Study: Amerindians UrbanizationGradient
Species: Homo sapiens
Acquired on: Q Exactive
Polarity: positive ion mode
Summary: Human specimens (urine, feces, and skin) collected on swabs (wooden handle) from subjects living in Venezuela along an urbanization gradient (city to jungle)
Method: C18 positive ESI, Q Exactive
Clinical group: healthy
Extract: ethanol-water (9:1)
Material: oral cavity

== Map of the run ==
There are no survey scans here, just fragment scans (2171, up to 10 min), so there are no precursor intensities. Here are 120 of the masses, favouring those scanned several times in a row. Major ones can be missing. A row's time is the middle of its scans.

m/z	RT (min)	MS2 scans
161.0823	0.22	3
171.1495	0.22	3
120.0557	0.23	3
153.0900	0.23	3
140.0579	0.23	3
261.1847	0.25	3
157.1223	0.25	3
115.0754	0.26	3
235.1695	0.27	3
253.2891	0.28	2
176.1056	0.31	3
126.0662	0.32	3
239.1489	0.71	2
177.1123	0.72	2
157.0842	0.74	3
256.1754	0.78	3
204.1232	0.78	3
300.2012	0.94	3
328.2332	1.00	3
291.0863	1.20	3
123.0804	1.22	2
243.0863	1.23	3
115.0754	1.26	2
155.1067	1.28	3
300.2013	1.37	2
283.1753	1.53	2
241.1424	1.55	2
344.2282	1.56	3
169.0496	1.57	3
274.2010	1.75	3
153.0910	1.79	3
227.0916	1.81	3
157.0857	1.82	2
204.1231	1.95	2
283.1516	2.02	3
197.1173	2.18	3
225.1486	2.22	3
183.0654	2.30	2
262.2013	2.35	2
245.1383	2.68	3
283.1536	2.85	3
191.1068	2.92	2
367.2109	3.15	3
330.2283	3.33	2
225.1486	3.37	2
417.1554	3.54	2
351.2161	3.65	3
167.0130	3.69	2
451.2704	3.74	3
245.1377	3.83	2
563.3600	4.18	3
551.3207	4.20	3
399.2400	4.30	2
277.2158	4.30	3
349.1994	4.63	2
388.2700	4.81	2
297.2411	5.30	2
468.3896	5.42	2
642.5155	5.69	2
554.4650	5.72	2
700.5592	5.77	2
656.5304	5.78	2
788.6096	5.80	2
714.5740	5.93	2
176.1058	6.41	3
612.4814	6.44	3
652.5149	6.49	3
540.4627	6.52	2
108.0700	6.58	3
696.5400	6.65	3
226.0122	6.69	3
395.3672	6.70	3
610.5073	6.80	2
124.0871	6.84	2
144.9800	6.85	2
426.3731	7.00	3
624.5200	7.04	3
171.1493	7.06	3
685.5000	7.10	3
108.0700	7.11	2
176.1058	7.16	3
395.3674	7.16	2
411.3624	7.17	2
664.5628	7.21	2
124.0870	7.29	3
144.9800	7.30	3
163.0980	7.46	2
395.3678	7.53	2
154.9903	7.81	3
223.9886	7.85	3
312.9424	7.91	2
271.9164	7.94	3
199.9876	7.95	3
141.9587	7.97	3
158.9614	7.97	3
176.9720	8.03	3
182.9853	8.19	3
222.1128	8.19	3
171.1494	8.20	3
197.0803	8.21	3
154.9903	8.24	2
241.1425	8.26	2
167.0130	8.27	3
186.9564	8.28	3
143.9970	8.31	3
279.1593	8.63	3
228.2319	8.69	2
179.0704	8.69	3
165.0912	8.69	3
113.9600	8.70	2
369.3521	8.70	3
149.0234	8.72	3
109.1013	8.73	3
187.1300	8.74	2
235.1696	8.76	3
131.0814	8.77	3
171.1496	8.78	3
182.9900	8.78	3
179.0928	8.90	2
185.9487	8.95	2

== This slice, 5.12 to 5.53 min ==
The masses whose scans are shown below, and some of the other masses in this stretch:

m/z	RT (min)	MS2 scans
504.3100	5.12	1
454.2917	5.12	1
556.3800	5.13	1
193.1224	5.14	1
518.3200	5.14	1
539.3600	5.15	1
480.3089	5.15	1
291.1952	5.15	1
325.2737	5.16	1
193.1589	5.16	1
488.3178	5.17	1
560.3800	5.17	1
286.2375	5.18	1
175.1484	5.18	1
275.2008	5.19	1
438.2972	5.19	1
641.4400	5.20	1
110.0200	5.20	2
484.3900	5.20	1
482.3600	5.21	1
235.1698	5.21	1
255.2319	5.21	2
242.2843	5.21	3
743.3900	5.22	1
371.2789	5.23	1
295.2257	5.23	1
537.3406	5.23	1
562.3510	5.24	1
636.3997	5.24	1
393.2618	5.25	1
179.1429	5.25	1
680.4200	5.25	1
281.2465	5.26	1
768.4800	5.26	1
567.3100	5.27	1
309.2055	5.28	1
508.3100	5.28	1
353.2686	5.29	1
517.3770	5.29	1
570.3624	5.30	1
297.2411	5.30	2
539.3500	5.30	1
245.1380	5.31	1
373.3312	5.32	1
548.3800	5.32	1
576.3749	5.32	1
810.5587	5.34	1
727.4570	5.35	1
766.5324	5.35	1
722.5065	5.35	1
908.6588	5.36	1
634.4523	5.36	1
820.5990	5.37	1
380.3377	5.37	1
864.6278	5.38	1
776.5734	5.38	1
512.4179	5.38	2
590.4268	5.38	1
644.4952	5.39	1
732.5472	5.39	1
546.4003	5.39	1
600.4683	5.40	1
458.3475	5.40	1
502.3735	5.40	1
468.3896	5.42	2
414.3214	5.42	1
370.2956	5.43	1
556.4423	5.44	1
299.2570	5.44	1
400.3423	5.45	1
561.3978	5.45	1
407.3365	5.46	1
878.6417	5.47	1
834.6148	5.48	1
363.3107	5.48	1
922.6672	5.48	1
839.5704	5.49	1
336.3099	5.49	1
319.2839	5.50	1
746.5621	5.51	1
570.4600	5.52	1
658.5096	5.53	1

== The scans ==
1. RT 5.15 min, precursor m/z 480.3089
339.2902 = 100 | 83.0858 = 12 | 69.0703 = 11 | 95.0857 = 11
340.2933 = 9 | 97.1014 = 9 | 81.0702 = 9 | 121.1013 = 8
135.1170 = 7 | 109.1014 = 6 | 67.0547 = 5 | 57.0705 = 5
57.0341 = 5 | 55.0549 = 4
Lipid: LPE 18:1 (C23H46NO7P, [M+H]+).
Peaks: 57.0341: C3H5O+; 57.0705: C4H9+; 67.0547: C5H7+; 69.0703: C5H9+; 81.0702: C6H9+; 83.0858: C6H11+; 95.0857: C7H11+; 97.1014: C7H13+; 109.1014: C8H13+; 135.1170: C10H15+; 339.2902: C21H39O3+

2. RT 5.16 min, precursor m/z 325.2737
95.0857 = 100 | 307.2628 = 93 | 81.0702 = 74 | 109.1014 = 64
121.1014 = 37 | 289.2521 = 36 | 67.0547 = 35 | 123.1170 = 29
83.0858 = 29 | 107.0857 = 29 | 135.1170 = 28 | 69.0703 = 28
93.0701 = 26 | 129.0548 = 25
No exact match. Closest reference: 8-hydroxy-8-(3-octyloxiran-2-yl)octanoic acid, CCCCCCCCC1OC1C(O)CCCCCCC(=O)O ([M+H-H2O]+ 297.2424), shifted by +28.0313 (+C2H4). That gives C20H37O3+. Suggests C2H4 more (chain two carbons longer, or two methyls). The formula is firmer than the structure.
Peaks: 67.0547: C5H7+; 69.0703: C5H9+; 81.0702: C6H9+; 83.0858: C6H11+; 93.0701: C7H9+; 95.0857: C7H11+; 107.0857: C8H11+; 109.1014: C8H13+; 123.1170: C9H15+; 135.1170: C10H15+; 289.2521: C20H33O+ loss of 2 H2O; 307.2628: C20H35O2+ loss of H2O

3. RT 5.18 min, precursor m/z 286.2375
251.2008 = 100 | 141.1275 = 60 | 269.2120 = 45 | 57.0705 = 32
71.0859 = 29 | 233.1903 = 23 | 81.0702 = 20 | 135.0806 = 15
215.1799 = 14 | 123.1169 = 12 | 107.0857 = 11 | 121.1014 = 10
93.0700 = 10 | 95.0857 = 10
Composition C16H32NO3+; not identified further. Estimated probability 1.00.
Peaks: 57.0705: C4H9+; 71.0859: C5H11+; 81.0702: C6H9+; 93.0700: C7H9+; 95.0857: C7H11+; 107.0857: C8H11+; 123.1169: C9H15+; 135.0806: C9H11O+; 141.1275: C9H17O+; 215.1799: C16H23+; 233.1903: C16H25O+ loss of 2 H2O + NH3; 251.2008: C16H27O2+ loss of H2O + NH3; 269.2120: C16H29O3+ loss of NH3

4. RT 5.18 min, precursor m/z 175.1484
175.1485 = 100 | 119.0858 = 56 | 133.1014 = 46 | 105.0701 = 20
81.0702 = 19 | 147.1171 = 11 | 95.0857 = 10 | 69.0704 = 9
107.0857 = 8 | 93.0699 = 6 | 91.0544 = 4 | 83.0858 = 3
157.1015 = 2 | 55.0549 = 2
Composition C13H19+; not identified further. Estimated probability 1.00.
Peaks: 55.0549: C4H7+; 69.0704: C5H9+; 81.0702: C6H9+ loss of C7H10; 83.0858: C6H11+ loss of C7H8; 91.0544: C7H7+ loss of C6H12; 93.0699: C7H9+ loss of C6H10; 95.0857: C7H11+ loss of C6H8; 105.0701: C8H9+ loss of C5H10; 107.0857: C8H11+ loss of C5H8; 119.0858: C9H11+ loss of C4H8; 147.1171: C11H15+ loss of C2H4; 175.1485: precursor
Candidates for C13H20O [M+H-H2O]+, with the chance of each: 12% 2,5,5-trimethyl-1,3,6,7-tetrahydronaphthalen-2-ol, CC1(O)CC=C2C(=CCCC2(C)C)C1; 3% CC1=CC2=CC(O)CC(C)(C)C2CC1 (in silico); 85% none of these

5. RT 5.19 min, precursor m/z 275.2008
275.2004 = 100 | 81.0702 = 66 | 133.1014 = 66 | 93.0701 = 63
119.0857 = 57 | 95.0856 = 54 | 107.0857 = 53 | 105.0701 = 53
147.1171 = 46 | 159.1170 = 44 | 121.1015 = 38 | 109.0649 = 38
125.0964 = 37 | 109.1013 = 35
Composition C18H27O2+; not identified further. Estimated probability 1.00. Likely class: Fatty Acyls.
Peaks: 81.0702: C6H9+; 93.0701: C7H9+; 95.0856: C7H11+; 105.0701: C8H9+; 107.0857: C8H11+; 109.0649: C7H9O+; 109.1013: C8H13+; 119.0857: C9H11+; 147.1171: C11H15+; 159.1170: C12H15+; 275.2004: precursor

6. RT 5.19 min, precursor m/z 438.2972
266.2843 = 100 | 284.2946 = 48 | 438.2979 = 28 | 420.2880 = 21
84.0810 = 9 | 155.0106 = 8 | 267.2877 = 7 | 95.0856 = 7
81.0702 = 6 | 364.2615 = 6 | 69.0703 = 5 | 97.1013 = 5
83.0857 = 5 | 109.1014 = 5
[M+H]+ of C21H44NO6P. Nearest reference: LPE O-16:1; the fit is partial.
Peaks: 81.0702: C6H9+; 83.0857: C6H11+; 84.0810: C5H10N+; 95.0856: C7H11+; 97.1013: C7H13+; 155.0106: C3H8O5P+; 266.2843: C18H36N+; 284.2946: C18H38NO+; 364.2615: C18H39NO4P+ loss of C3H6O2; 420.2880: C21H43NO5P+ loss of H2O; 438.2979: precursor

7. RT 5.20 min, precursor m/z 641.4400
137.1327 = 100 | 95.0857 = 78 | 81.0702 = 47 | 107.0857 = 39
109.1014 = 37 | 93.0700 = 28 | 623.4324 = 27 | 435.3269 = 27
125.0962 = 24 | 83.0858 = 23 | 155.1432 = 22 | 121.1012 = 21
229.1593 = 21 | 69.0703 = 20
Tentative composition C39H61O7+. Another ion of the same compound would help confirm this. Estimated probability 0.89.
Peaks: 69.0703: C5H9+; 81.0702: C6H9+; 83.0858: C6H11+; 93.0700: C7H9+; 95.0857: C7H11+; 107.0857: C8H11+; 109.1014: C8H13+; 137.1327: C10H17+; 155.1432: C10H19O+; 229.1593: C16H21O+; 435.3269: C30H43O2+; 623.4324: C39H59O6+ loss of H2O

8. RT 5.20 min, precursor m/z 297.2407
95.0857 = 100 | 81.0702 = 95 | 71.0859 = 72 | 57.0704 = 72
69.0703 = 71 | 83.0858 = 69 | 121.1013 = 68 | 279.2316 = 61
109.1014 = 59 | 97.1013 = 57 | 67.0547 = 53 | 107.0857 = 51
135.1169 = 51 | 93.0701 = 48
Composition C18H33O3+; not identified further. Estimated probability 1.00.
Peaks: 57.0704: C4H9+; 67.0547: C5H7+; 69.0703: C5H9+; 71.0859: C5H11+; 81.0702: C6H9+; 83.0858: C6H11+; 93.0701: C7H9+; 95.0857: C7H11+; 97.1013: C7H13+; 107.0857: C8H11+; 109.1014: C8H13+; 135.1169: C10H15+; 279.2316: C18H31O2+ loss of H2O

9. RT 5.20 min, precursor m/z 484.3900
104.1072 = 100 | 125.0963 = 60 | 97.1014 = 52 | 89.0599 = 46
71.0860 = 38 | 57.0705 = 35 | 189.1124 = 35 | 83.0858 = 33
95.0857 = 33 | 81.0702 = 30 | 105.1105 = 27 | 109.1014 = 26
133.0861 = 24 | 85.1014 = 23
Low-mass fragments fit 109.1014 C8H13+, 104.1072 C5H14NO+, 97.1014 C7H13+, 95.0857 C7H11+, 89.0599 C4H9O2+, 85.1014 C6H13+, 83.0858 C6H11+, 81.0702 C6H9+, 71.0860 C5H11+, 57.0705 C4H9+. No formula scored well. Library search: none.

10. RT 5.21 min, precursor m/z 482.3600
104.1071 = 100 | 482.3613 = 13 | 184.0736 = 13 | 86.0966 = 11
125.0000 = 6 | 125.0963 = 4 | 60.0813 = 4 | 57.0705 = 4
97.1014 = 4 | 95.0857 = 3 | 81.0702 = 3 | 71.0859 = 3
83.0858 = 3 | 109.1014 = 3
[M+H]+ of LPC O-16:0, C24H52NO6P; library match, given at the level the spectrum supports.
Peaks: 57.0705: C4H9+; 60.0813: C3H10N+; 71.0859: C5H11+; 86.0966: C5H12N+; 104.1071: C5H14NO+; 125.0000: C2H6O4P+; 184.0736: C5H15NO4P+; 482.3613: precursor

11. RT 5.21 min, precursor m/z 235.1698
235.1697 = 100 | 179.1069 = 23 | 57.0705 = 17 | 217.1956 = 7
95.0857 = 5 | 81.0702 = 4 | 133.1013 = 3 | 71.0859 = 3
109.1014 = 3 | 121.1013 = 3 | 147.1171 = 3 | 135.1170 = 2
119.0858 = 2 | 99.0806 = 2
C15H23O2+; most likely C15H22O2 as [M+H]+. No structure assigned. Estimated probability 0.98.
Peaks: 57.0705: C4H9+; 71.0859: C5H11+; 81.0702: C6H9+; 95.0857: C7H11+; 99.0806: C6H11O+; 109.1014: C8H13+; 119.0858: C9H11+; 135.1170: C10H15+; 147.1171: C11H15+ loss of C4H8O2; 179.1069: C11H15O2+ loss of C4H8; 235.1697: precursor
Candidates for C15H22O2 [M+H]+, with the chance of each: 19% 3,5-Ditert-butyl-4-hydroxybenzaldehyde, CC(C)(C)c1cc(C=O)cc(C(C)(C)C)c1O; 13% 3,5-Di-tert-butylsalicylaldehyde, CC(C)(C)c1cc(C=O)c(O)c(C(C)(C)C)c1; 4% 3,5-Di-tert-butylbenzoic acid, CC(C)(C)c1cc(C(=O)O)cc(C(C)(C)C)c1; 64% none of these

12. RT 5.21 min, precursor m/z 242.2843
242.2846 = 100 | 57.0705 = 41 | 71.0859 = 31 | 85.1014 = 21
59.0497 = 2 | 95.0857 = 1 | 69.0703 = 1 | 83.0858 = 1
Composition C16H36N+; not identified further. Estimated probability 1.00. Likely class: Organonitrogen compounds.
Peaks: 57.0705: C4H9+; 71.0859: C5H11+; 85.1014: C6H13+; 242.2846: precursor

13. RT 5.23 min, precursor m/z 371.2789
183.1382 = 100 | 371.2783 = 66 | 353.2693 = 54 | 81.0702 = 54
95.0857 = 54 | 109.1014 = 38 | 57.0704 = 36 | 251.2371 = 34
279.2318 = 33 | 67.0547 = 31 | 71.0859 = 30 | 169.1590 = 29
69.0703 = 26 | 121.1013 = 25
Tentatively the lipid MG 18:2;O (C21H38O5, [M+H]+). Estimated probability 0.55.
Peaks: 57.0704: C4H9+; 67.0547: C5H7+; 69.0703: C5H9+; 71.0859: C5H11+; 81.0702: C6H9+; 95.0857: C7H11+; 109.1014: C8H13+; 169.1590: C11H21O+; 183.1382: C11H19O2+; 251.2371: C17H31O+; 279.2318: C18H31O2+ loss of C3H8O3; 353.2693: C21H37O4+ loss of H2O; 371.2783: precursor

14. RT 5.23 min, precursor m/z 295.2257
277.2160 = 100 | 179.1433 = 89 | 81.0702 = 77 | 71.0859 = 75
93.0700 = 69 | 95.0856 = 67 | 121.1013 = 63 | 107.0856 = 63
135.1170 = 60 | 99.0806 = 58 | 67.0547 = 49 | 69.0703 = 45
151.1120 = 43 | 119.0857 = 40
Composition C18H31O3+; not identified further. Estimated probability 1.00.
Peaks: 67.0547: C5H7+; 69.0703: C5H9+; 71.0859: C5H11+; 81.0702: C6H9+; 93.0700: C7H9+; 95.0856: C7H11+; 99.0806: C6H11O+; 107.0856: C8H11+; 119.0857: C9H11+; 135.1170: C10H15+; 151.1120: C10H15O+; 179.1433: C12H19O+; 277.2160: C18H29O2+ loss of H2O

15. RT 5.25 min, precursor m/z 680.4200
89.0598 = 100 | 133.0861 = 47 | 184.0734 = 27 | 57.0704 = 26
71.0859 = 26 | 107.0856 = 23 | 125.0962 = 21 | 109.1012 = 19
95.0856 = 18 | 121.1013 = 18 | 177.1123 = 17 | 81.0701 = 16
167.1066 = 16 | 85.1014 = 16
Low-mass fragments fit 109.1012 C8H13+, 107.0856 C8H11+, 95.0856 C7H11+, 89.0598 C4H9O2+, 85.1014 C6H13+, 81.0701 C6H9+, 71.0859 C5H11+, 57.0704 C4H9+. Formula candidates: C33H62NO13+ 0.40. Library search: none.

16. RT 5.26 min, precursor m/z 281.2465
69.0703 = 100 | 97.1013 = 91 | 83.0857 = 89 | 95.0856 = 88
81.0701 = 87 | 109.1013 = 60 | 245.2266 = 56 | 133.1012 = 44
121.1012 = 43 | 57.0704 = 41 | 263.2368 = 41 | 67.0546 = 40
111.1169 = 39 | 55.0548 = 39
Composition C18H33O2+; not identified further. Estimated probability 1.00. Likely class: Fatty Acyls.
Peaks: 55.0548: C4H7+; 57.0704: C4H9+; 67.0546: C5H7+; 69.0703: C5H9+; 81.0701: C6H9+; 83.0857: C6H11+; 95.0856: C7H11+; 97.1013: C7H13+; 109.1013: C8H13+; 111.1169: C8H15+; 245.2266: C18H29+ loss of 2 H2O; 263.2368: C18H31O+ loss of H2O

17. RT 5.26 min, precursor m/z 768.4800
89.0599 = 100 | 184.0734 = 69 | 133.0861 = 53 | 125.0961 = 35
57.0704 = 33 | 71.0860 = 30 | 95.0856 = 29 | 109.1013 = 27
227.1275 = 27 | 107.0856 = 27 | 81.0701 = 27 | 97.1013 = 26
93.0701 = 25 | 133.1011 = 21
Low-mass fragments fit 109.1013 C8H13+, 107.0856 C8H11+, 97.1013 C7H13+, 95.0856 C7H11+, 93.0701 C7H9+, 89.0599 C4H9O2+, 81.0701 C6H9+, 71.0860 C5H11+, 57.0704 C4H9+. No formula scored well. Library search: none.

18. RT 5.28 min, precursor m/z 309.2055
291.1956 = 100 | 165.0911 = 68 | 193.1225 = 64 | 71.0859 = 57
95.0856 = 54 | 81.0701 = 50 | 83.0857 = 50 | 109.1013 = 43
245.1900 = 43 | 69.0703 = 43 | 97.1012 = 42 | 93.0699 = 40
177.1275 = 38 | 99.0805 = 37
Level 3: related to FA 18:3;O, with +O -H2 (+13.9793 Da). That gives C18H28O4 ([M+H]+). Probably CH2 oxidized to a carbonyl; the site is not known. The link is tentative.
Peaks: 69.0703: C5H9+; 71.0859: C5H11+; 81.0701: C6H9+; 83.0857: C6H11+; 93.0699: C7H9+; 95.0856: C7H11+; 97.1012: C7H13+; 99.0805: C6H11O+; 109.1013: C8H13+; 165.0911: C10H13O2+; 193.1225: C12H17O2+; 291.1956: C18H27O3+ loss of H2O

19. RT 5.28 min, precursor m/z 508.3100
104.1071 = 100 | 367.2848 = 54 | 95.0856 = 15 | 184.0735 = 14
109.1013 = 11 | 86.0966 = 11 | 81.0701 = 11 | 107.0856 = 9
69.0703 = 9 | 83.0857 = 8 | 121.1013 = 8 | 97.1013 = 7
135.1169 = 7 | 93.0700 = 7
Formula candidates: C28H46NO5S+ 0.59; C24H46NO10+ 0.16. Under C28H46NO5S+: fragment formulas: 367.2848 C22H39O4+, 135.1169 C10H15+, 109.1013 C8H13+, 107.0856 C8H11+, 104.1071 C5H14NO+, 97.1013 C7H13+, 95.0856 C7H11+, 93.0700 C7H9+, 86.0966 C5H12N+, 83.0857 C6H11+, 81.0701 C6H9+, 69.0703 C5H9+. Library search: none.

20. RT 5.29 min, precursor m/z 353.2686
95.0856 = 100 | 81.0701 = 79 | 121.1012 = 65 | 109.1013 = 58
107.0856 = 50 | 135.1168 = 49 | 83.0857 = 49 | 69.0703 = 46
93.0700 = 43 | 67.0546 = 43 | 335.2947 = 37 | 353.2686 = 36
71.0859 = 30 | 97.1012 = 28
Comes out with scan 13, and the two masses fit one molecule, C21H38O5, as [M+H]+ there and [M+H-H2O]+ here. The ion is then C21H37O4+.
Peaks: 67.0546: C5H7+; 69.0703: C5H9+; 71.0859: C5H11+; 81.0701: C6H9+; 83.0857: C6H11+; 93.0700: C7H9+; 95.0856: C7H11+; 97.1012: C7H13+; 107.0856: C8H11+; 109.1013: C8H13+; 135.1168: C10H15+; 353.2686: precursor

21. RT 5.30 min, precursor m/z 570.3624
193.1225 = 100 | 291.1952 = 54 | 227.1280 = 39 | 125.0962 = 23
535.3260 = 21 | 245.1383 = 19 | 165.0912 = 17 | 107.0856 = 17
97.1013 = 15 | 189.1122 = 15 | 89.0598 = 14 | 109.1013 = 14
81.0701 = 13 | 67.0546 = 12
Composition C28H53NNaO9+; not identified further. Another ion of the same compound would help confirm this. Estimated probability 0.96.
Peaks: 67.0546: C5H7+; 81.0701: C6H9+; 89.0598: C4H9O2+; 97.1013: C7H13+; 107.0856: C8H11+; 109.1013: C8H13+; 165.0912: C10H13O2+; 189.1122: C9H17O4+; 193.1225: C12H17O2+; 227.1280: C12H19O4+; 245.1383: C12H21O5+; 291.1952: C18H27O3+

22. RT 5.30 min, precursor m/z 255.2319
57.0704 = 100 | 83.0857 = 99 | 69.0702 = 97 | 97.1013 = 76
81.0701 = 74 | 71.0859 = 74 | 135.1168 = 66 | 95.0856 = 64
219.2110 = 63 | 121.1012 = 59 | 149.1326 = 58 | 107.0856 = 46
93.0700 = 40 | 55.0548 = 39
Composition C16H31O2+; not identified further. May be an in-source fragment. Estimated probability 1.00.
Peaks: 55.0548: C4H7+; 57.0704: C4H9+; 69.0702: C5H9+; 71.0859: C5H11+; 81.0701: C6H9+; 83.0857: C6H11+; 93.0700: C7H9+; 95.0856: C7H11+; 97.1013: C7H13+; 107.0856: C8H11+; 135.1168: C10H15+; 219.2110: C16H27+ loss of 2 H2O

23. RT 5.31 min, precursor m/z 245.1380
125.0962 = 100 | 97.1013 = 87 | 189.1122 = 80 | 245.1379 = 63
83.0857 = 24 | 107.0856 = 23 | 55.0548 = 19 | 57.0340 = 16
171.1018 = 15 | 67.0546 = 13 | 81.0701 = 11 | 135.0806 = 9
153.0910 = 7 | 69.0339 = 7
Composition C12H21O5+; not identified further. May be an in-source fragment. Estimated probability 1.00.
Peaks: 55.0548: C4H7+; 57.0340: C3H5O+; 67.0546: C5H7+; 69.0339: C4H5O+; 81.0701: C6H9+; 83.0857: C6H11+; 97.1013: C7H13+; 107.0856: C8H11+; 135.0806: C9H11O+; 153.0910: C9H13O2+ loss of C3H8O3; 171.1018: C9H15O3+ loss of C3H6O2; 189.1122: C9H17O4+ loss of C3H4O; 245.1379: precursor

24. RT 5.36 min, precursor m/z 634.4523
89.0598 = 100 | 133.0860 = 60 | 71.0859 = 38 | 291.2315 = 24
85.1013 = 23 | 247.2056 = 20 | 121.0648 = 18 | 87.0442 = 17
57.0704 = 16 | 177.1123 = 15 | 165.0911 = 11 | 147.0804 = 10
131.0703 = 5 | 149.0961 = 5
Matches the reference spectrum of Nonoxynol-9. Formula C33H60O10, ion [M+NH4]+, structure O(CCO)CCOCCOCCOCCOCCOCCOCCOCCOc1ccc(CCCCCCCCC)cc1.
Peaks: 57.0704: C4H9+ (*CCCC); 71.0859: C5H11+ (*CCCCC); 85.1013: C6H13+ (*CCCCCC); 87.0442: C4H7O2+; 89.0598: C4H9O2+ (*CCOCCO); 121.0648: C8H9O+; 131.0703: C6H11O3+; 147.0804: C10H11O+; 149.0961: C10H13O+; 165.0911: C10H13O2+; 177.1123: C8H17O4+ (*CCOCCOCCOCCO); 247.2056: C17H27O+ (*CCOc1ccc(CCCCCCCCC)cc1); 291.2315: C19H31O2+ (*CCOCCOc1ccc(CCCCCCCCC)cc1)

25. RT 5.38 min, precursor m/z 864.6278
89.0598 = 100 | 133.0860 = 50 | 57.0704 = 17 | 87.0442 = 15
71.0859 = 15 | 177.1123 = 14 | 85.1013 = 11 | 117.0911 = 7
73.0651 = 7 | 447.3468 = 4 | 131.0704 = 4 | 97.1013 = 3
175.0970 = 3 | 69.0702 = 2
C42H90NO16+; most likely C42H86O16 as [M+NH4]+. No structure assigned. Estimated probability 0.91. Likely class: Organooxygen compounds.
Peaks: 57.0704: C4H9+; 71.0859: C5H11+; 73.0651: C4H9O+; 85.1013: C6H13+; 87.0442: C4H7O2+; 89.0598: C4H9O2+; 117.0911: C6H13O2+; 131.0704: C6H11O3+; 177.1123: C8H17O4+; 447.3468: C28H47O4+

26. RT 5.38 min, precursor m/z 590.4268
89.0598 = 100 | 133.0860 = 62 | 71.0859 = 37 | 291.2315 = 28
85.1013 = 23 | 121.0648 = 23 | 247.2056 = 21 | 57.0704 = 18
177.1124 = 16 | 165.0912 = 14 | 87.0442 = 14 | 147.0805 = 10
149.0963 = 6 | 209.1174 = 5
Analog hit: Nonoxynol-9 | CCCCCCCCCc1ccc(OCCOCCOCCOCCOCCOCCOCCOCCOCCO)cc1 | [M+NH4]+ | delta -44.0262 | -C2H4O. Formula C31H56O9, [M+NH4]+.
Peaks: 57.0704: C4H9+; 71.0859: C5H11+; 85.1013: C6H13+; 87.0442: C4H7O2+; 121.0648: C8H9O+; 147.0805: C10H11O+; 149.0963: C10H13O+; 165.0912: C10H13O2+; 209.1174: C12H17O3+; 247.2056: C17H27O+; 291.2315: C19H31O2+

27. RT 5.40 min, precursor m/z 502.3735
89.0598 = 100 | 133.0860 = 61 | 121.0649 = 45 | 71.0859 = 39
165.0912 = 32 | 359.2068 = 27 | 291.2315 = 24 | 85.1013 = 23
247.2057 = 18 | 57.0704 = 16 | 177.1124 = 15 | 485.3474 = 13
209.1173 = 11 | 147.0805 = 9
Composition C27H52NO7+; not identified further. Estimated probability 1.00.
Peaks: 57.0704: C4H9+; 71.0859: C5H11+; 85.1013: C6H13+; 121.0649: C8H9O+; 147.0805: C10H11O+; 165.0912: C10H13O2+; 209.1173: C12H17O3+; 247.2057: C17H27O+; 359.2068: C18H31O7+; 485.3474: C27H49O7+ loss of NH3

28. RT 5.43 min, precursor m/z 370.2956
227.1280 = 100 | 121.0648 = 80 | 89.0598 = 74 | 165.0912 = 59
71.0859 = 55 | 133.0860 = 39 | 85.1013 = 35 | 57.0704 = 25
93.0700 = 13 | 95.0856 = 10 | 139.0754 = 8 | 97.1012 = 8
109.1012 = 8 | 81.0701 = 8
C21H40NO4+; most likely C21H36O4 as [M+NH4]+. No structure assigned. Estimated probability 0.95. Likely class: Phenol ethers.
Peaks: 57.0704: C4H9+; 71.0859: C5H11+; 81.0701: C6H9+; 85.1013: C6H13+; 93.0700: C7H9+; 95.0856: C7H11+; 97.1012: C7H13+; 109.1012: C8H13+; 121.0648: C8H9O+; 139.0754: C8H11O2+; 165.0912: C10H13O2+; 227.1280: C12H19O4+

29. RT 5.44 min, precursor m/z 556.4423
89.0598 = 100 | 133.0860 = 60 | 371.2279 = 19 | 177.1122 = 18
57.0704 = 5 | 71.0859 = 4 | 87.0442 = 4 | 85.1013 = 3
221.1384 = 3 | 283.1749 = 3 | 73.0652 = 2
[M+NH4]+ of C28H58O9; probably Octaethylene glycol monododecyl ether, CCCCCCCCCCCCOCCOCCOCCOCCOCCOCCOCCOCCO or a near isomer. Estimated probability 0.74.
Peaks: 57.0704: C4H9+; 71.0859: C5H11+; 87.0442: C4H7O2+; 89.0598: C4H9O2+; 177.1122: C8H17O4+; 371.2279: C16H35O9+

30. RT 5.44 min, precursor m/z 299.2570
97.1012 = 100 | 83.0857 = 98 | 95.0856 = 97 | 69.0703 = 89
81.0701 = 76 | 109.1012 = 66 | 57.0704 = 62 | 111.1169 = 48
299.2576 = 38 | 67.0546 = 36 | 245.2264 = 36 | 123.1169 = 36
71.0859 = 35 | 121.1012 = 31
Composition C18H35O3+; not identified further. Estimated probability 1.00.
Peaks: 57.0704: C4H9+; 67.0546: C5H7+; 69.0703: C5H9+; 71.0859: C5H11+; 81.0701: C6H9+; 83.0857: C6H11+; 95.0856: C7H11+; 97.1012: C7H13+; 109.1012: C8H13+; 111.1169: C8H15+; 123.1169: C9H15+; 245.2264: C18H29+ loss of 3 H2O; 299.2576: precursor

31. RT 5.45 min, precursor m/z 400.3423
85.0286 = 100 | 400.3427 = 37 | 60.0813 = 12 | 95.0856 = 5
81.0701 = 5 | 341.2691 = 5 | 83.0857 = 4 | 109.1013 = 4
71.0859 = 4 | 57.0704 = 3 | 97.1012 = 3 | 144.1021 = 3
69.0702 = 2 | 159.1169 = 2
Fragments are those of a acylcarnitine. Mass fits CAR 16:0, C23H45NO4, as [M+H]+.
Peaks: 60.0813: C3H10N+; 81.0701: C6H9+; 83.0857: C6H11+; 85.0286: C4H5O2+; 95.0856: C7H11+; 341.2691: C20H37O4+ loss of C3H9N; 400.3427: precursor

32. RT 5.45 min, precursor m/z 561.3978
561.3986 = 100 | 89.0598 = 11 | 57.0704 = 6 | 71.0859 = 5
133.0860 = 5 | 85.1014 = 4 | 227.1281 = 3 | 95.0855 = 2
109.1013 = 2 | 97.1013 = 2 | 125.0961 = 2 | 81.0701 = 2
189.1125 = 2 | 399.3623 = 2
Elutes with scan 29, and together they fit one molecule, C28H58O9, as [M+NH4]+ there and [M+Na]+ here. Tentatively Octaethylene glycol monododecyl ether, CCCCCCCCCCCCOCCOCCOCCOCCOCCOCCOCCOCCO or a related isomer (C28H58O9, [M+Na]+). Another ion of the same compound would help confirm this. Estimated probability 0.62.
Peaks: 57.0704: C4H9+; 71.0859: C5H11+; 81.0701: C6H9+; 85.1014: C6H13+; 89.0598: C4H9O2+; 95.0855: C7H11+; 97.1013: C7H13+; 109.1013: C8H13+; 189.1125: C9H17O4+; 227.1281: C12H19O4+; 561.3986: precursor

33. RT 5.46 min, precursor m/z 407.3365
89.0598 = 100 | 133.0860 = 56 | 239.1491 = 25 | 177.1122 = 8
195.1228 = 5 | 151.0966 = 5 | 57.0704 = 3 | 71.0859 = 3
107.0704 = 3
Putatively Laureth-5 (C22H46O6, [M+H]+): CCCCCCCCCCCCOCCOCCOCCOCCOCCO Branching and double-bond position are not determined by this spectrum.
Peaks: 57.0704: C4H9+; 71.0859: C5H11+; 151.0966: C6H15O4+; 195.1228: C8H19O5+; 239.1491: C10H23O6+

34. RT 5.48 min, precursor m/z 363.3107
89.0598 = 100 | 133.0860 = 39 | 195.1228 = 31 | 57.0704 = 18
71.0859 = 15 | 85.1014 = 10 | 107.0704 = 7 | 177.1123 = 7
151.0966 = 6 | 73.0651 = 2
Putatively 3,6,9,12-Tetraoxatetracosan-1-ol (C20H42O5, [M+H]+): CCCCCCCCCCCCOCCOCCOCCOCCO The spectrum does not place double bonds or branches.
Peaks: 57.0704: C4H9+; 71.0859: C5H11+; 73.0651: C4H9O+; 85.1014: C6H13+; 107.0704: C4H11O3+; 151.0966: C6H15O4+; 195.1228: C8H19O5+

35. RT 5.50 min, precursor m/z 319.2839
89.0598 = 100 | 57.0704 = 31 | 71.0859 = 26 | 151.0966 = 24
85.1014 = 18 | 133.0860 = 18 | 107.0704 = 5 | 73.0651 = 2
Level 2: Triethylene Glycol Monododecyl Ether | C18H38O4 | [M+H]+ | O(CCO)CCOCCOCCCCCCCCCCCC Chain, branch and double-bond positions are not determined.
Peaks: 57.0704: C4H9+; 71.0859: C5H11+; 73.0651: C4H9O+; 85.1014: C6H13+; 107.0704: C4H11O3+; 151.0966: C6H15O4+

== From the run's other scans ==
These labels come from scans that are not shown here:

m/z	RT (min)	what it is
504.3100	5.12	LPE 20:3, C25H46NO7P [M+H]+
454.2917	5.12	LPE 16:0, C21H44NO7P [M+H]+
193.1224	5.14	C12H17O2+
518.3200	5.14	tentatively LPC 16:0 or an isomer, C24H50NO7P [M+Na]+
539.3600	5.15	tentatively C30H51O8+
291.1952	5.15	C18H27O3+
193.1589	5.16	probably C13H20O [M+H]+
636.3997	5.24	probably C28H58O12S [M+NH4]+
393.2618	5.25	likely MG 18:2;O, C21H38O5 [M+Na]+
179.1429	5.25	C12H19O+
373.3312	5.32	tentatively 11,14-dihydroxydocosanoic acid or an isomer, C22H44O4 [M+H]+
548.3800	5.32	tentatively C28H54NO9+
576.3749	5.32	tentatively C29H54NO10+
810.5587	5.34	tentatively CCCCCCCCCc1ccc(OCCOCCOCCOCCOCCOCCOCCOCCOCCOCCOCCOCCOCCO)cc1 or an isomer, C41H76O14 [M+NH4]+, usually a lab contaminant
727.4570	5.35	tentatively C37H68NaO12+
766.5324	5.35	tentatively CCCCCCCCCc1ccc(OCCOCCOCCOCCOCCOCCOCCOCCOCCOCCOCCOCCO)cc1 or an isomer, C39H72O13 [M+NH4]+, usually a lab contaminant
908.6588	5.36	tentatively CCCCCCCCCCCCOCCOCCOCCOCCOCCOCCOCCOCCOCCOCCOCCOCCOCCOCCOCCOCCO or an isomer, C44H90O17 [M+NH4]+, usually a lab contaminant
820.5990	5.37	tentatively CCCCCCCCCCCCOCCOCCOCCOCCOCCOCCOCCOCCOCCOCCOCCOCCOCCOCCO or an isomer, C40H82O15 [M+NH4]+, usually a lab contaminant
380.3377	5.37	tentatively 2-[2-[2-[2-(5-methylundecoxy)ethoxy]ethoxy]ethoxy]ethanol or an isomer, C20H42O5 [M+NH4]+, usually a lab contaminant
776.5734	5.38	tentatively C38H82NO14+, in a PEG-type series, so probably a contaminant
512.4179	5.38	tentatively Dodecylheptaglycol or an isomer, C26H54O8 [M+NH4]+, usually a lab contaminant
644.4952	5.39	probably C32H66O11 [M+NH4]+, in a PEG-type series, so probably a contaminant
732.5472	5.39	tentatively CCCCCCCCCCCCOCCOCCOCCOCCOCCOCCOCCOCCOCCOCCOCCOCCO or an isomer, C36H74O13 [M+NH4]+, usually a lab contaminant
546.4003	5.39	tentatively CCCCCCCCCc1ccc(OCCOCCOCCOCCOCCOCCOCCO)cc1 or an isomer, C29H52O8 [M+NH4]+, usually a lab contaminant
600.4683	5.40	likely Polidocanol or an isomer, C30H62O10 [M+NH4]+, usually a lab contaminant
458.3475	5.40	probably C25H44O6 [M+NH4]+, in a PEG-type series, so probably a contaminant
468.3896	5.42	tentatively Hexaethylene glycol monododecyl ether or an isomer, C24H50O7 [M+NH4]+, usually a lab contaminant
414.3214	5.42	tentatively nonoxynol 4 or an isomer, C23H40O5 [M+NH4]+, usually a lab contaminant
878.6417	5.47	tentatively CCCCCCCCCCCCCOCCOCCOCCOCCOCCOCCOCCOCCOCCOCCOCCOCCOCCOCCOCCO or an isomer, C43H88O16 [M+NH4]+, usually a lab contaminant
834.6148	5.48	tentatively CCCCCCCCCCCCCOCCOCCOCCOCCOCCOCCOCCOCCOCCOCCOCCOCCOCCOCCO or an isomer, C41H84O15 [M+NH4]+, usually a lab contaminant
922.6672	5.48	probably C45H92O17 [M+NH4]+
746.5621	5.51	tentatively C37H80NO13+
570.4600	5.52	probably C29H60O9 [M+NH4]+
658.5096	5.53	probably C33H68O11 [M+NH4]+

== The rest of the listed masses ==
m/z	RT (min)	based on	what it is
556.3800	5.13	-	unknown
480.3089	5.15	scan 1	LPE 18:1, C23H46NO7P [M+H]+
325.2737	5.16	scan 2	C20H37O3+
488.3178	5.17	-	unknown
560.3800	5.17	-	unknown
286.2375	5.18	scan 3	C16H32NO3+
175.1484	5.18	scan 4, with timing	probably [M+H-H2O]+ of the molecule that gives 193.1589 (C13H20O)
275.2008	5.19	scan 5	C18H27O2+
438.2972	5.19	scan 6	tentatively LPE O-16:1 or an isomer, C21H44NO6P [M+H]+
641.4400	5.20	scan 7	tentatively C39H61O7+
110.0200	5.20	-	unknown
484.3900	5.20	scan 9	unknown
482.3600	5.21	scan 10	putatively LPC O-16:0, C24H52NO6P [M+H]+
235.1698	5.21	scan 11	probably C15H22O2 [M+H]+
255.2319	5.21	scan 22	C16H31O2+
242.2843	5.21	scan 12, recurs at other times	C16H36N+ (perhaps background, or a peak's tail)
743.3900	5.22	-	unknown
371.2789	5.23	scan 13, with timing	probably [M+H]+ of the molecule that gives 393.2618 (likely MG 18:2;O)
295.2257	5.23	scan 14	C18H31O3+
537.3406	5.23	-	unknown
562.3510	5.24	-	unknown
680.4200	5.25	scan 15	unknown
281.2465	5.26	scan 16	C18H33O2+
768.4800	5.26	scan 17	unknown
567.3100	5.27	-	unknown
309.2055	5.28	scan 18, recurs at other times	probably C18H28O4 [M+H]+ (perhaps background, or a peak's tail)
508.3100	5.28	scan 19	unknown
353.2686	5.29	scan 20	C21H37O4+
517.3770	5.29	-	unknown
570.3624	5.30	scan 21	probably C28H53NNaO9+
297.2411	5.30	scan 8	C18H33O3+
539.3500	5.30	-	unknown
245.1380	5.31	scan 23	C12H21O5+
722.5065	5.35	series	likely a PEG-type polymer or detergent, in a series with steps of C2H4O
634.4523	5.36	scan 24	putatively Nonoxynol-9, C33H60O10 [M+NH4]+, usually a lab contaminant
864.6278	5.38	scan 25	probably C42H86O16 [M+NH4]+, in a PEG-type series, so probably a contaminant
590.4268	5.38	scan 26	probably C31H56O9 [M+NH4]+, in a PEG-type series, so probably a contaminant
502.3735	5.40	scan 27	C27H52NO7+, in a PEG-type series, so probably a contaminant
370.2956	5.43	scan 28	probably C21H36O4 [M+NH4]+, in a PEG-type series, so probably a contaminant
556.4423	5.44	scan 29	likely Octaethylene glycol monododecyl ether or an isomer, C28H58O9 [M+NH4]+, usually a lab contaminant
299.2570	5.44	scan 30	C18H35O3+
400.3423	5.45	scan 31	CAR 16:0, C23H45NO4 [M+H]+
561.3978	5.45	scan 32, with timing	probably [M+Na]+ of the molecule that gives 556.4423 (likely Octaethylene glycol monododecyl ether or an isomer), usually a lab contaminant
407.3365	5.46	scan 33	putatively Laureth-5 or an isomer, C22H46O6 [M+H]+, usually a lab contaminant
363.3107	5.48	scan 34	putatively 3,6,9,12-Tetraoxatetracosan-1-ol or an isomer, C20H42O5 [M+H]+, usually a lab contaminant
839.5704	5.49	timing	probably [M+Na]+ of the molecule that gives 834.6148 (C41H84O15), usually a lab contaminant
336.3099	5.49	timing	probably [M+NH4]+ of the molecule that gives 319.2839 (putatively Triethylene Glycol Monododecyl Ether or an isomer), usually a lab contaminant
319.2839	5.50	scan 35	putatively Triethylene Glycol Monododecyl Ether or an isomer, C18H38O4 [M+H]+, usually a lab contaminant

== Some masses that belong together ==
- At 5.16 min, 2 masses probably come from one molecule, C13H20O: 193.1589 [M+H]+ and 175.1484 [M+H-H2O]+.
- At 5.25 min, 2 masses probably come from one molecule, likely MG 18:2;O (C21H38O5): 393.2618 [M+Na]+ and 371.2789 [M+H]+.
- At 5.44 min, 2 masses probably come from one molecule, likely Octaethylene glycol monododecyl ether or an isomer (C28H58O9), usually a lab contaminant: 556.4423 [M+NH4]+ and 561.3978 [M+Na]+.
- At 5.48 min, 2 masses probably come from one molecule, tentatively CCCCCCCCCCCCCOCCOCCOCCOCCOCCOCCOCCOCCOCCOCCOCCOCCOCCOCCO or an isomer (C41H84O15), usually a lab contaminant: 834.6148 [M+NH4]+ and 839.5704 [M+Na]+.
- At 5.50 min, 2 masses probably come from one molecule, putatively Triethylene Glycol Monododecyl Ether or an isomer (C18H38O4), usually a lab contaminant: 319.2839 [M+H]+ and 336.3099 [M+NH4]+.